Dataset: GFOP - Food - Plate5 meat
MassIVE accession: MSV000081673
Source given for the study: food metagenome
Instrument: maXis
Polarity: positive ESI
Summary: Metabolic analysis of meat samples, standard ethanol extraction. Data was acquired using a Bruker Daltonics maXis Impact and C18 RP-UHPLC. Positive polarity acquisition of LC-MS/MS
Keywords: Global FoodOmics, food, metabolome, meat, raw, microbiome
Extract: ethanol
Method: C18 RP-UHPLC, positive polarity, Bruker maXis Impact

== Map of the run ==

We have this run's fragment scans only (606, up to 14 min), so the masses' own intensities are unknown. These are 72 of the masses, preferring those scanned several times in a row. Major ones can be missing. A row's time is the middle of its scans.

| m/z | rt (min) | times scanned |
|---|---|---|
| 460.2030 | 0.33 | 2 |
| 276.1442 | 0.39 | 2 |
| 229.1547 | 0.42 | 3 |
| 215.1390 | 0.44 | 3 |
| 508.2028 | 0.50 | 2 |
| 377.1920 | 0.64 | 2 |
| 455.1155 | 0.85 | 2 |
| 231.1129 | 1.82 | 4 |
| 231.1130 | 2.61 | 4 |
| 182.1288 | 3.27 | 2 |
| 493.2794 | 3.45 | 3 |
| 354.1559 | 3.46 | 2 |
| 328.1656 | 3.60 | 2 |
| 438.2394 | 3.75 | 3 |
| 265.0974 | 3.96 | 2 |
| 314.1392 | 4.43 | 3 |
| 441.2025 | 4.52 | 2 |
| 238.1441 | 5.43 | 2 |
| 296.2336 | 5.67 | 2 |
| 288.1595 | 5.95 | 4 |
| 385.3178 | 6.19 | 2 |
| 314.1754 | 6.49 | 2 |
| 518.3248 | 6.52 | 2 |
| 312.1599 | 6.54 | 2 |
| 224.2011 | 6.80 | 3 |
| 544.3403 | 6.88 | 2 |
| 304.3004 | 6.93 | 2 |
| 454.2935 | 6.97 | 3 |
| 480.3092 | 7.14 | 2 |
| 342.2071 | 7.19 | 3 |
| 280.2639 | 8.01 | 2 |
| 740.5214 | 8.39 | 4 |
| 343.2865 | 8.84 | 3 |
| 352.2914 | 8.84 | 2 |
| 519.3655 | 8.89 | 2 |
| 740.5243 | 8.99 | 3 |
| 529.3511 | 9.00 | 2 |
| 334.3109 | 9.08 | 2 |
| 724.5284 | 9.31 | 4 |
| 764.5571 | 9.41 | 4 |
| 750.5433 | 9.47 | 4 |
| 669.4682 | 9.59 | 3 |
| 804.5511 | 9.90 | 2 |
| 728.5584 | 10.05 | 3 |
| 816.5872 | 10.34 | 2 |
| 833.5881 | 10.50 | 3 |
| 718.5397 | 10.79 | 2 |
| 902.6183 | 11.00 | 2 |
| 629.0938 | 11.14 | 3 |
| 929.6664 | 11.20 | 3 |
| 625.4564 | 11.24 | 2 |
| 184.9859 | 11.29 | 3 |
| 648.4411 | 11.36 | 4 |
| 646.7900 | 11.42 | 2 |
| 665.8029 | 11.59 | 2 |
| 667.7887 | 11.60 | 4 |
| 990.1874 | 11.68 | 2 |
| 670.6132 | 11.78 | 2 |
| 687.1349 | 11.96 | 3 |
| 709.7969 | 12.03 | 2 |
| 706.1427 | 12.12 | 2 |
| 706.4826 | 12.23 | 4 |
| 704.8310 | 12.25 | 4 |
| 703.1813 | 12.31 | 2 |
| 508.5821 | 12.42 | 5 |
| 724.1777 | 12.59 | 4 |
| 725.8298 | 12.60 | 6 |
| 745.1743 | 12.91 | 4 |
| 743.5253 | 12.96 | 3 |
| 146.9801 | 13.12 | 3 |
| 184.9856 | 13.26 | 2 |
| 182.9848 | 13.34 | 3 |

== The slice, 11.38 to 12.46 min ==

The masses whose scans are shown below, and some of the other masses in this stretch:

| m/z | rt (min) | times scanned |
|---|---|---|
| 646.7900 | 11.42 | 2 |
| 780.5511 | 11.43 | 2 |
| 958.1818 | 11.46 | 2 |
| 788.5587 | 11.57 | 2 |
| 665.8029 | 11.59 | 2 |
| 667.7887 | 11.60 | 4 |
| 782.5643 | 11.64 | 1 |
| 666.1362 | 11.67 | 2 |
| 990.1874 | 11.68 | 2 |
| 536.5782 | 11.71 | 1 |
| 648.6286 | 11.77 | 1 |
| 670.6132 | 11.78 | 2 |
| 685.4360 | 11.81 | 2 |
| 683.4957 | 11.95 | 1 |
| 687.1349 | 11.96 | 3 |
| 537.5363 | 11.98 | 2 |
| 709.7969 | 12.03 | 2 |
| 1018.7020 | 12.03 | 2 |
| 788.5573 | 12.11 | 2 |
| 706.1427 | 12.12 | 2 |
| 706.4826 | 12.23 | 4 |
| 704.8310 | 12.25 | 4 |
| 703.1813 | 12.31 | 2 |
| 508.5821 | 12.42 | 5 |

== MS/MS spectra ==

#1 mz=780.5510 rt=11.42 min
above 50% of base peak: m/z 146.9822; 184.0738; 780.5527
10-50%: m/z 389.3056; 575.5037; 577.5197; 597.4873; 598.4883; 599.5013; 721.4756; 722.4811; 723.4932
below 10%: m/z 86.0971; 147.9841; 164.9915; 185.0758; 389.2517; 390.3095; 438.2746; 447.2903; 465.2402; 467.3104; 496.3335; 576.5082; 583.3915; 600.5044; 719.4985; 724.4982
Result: Best ion formula, uncertain: C42H80NNaO8P+. Confidence 0.62. Class: Glycerophospholipids.
Peak assignments: 86.0971 C5H12N+; 146.9822 C2H5NaO4P+; 164.9915 C2H7NaO5P+; 389.3056 C25H41O3+; 575.5037 C37H67O4+; 577.5197 C37H69O4+; 721.4756 C39H71NaO8P+ (loss of C3H9N); 723.4932 C39H73NaO8P+ (loss of C3H7N); 780.5527 C42H80NNaO8P+ precursor

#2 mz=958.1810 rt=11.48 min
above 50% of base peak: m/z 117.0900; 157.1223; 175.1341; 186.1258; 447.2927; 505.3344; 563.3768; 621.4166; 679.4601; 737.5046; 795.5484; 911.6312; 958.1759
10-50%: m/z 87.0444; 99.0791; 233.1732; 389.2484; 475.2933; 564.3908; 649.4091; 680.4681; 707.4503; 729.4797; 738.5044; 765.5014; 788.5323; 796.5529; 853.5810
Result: By mass alone: 157.1223 C9H17O2+, 87.0444 C4H7O2+.

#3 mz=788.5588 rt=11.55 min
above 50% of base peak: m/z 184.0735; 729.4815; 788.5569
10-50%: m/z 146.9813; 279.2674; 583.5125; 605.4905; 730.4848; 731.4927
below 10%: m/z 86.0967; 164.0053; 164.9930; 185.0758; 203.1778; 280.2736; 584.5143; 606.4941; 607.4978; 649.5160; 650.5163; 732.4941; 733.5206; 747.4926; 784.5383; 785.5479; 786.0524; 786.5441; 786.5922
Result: Best ion formula, uncertain: C44H80NNaO7P+. Confidence 0.58. Class: Glycerophospholipids.
Peak assignments: 86.0967 C5H12N+; 146.9813 C2H5NaO4P+; 279.2674 C19H35O+; 583.5125 C42H65N+•; 729.4815 C41H71NaO7P+ (loss of C3H9N); 788.5569 C44H80NNaO7P+ precursor

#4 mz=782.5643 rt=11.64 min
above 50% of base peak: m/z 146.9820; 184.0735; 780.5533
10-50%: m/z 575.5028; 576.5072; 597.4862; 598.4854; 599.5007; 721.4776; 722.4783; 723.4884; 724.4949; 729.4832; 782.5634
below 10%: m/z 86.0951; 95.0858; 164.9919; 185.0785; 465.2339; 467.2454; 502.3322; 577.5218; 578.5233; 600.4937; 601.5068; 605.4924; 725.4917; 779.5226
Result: Best ion formula, uncertain: C42H82NNaO8P+. Confidence 0.86. Class: Glycerophospholipids.
Peak assignments: 146.9820 C2H5NaO4P+; 164.9919 C2H7NaO5P+; 600.4937 C36H67NNaO4+; 782.5634 C42H82NNaO8P+ precursor

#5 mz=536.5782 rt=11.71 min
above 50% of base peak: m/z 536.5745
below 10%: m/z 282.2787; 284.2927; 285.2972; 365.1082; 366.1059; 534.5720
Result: Best ion formula, uncertain: C36H74NO+.

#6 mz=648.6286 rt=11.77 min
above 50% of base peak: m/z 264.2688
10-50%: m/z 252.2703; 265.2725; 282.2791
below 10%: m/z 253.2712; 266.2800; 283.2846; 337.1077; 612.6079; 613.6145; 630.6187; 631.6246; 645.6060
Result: [M+H]+ of Cer 18:1;O2/24:1, C42H81NO3 (rule-based lipid annotation).
Peak assignments: 264.2688 C18H34N+; 282.2791 C18H36NO+; 630.6187 C42H80NO2+ (loss of H2O)

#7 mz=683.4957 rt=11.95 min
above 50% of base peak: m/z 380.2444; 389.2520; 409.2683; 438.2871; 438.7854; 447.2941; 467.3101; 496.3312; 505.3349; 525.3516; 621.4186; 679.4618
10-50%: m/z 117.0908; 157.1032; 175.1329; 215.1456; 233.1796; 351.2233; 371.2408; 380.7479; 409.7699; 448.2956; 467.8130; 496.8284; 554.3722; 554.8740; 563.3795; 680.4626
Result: By mass alone: 117.0908 C6H13O2+.

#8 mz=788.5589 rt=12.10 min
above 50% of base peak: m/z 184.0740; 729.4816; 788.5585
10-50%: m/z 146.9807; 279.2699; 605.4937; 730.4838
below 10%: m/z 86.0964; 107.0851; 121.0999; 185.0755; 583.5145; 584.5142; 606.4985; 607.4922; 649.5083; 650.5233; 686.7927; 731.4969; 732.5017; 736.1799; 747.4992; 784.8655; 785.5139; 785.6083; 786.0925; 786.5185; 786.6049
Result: Best ion formula, uncertain: C44H80NNaO7P+. Confidence 0.58. Class: Glycerophospholipids.
Peak assignments: 86.0964 C5H12N+; 146.9807 C2H5NaO4P+; 605.4937 C41H65O3+; 729.4816 C41H71NaO7P+ (loss of C3H9N); 731.4969 C41H73NaO7P+ (loss of C3H7N); 788.5585 C44H80NNaO7P+ precursor

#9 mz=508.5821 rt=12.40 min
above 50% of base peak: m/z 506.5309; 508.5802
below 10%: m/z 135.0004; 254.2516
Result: Likely inorganic or metal-containing ion. This scan alone may not settle the call. Confidence 0.78.

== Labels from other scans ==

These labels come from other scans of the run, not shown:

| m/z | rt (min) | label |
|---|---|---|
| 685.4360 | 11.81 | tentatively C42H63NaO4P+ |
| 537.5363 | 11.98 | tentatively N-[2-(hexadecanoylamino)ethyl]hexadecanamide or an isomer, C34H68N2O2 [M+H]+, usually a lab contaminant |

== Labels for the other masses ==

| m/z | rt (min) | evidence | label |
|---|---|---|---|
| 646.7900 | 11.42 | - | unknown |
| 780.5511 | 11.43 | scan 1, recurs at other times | tentatively C42H80NNaO8P+ (perhaps background, or a peak's tail) |
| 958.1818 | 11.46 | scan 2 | unknown |
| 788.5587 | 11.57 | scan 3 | tentatively C44H80NNaO7P+ |
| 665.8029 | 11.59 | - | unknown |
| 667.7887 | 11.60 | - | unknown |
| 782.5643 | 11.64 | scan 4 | tentatively C42H82NNaO8P+ |
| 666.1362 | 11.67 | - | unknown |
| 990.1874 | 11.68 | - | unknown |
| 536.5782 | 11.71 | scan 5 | tentatively C36H74NO+ |
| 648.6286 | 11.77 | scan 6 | Cer 18:1;O2/24:1, C42H81NO3 [M+H]+ |
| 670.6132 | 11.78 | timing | probably [M+Na]+ of the molecule that gives 648.6286 (Cer 18:1;O2/24:1) |
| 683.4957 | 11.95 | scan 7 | unknown |
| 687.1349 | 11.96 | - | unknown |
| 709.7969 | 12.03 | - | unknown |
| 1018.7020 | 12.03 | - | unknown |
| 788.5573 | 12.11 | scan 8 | tentatively C44H80NNaO7P+ |
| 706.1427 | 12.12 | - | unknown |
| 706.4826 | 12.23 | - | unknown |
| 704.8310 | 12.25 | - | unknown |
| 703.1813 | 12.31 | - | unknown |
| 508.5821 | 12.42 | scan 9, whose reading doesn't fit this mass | unknown |

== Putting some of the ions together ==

- At 11.77 min, 2 masses probably come from one molecule, Cer 18:1;O2/24:1 (C42H81NO3): 648.6286 [M+H]+ and 670.6132 [M+Na]+.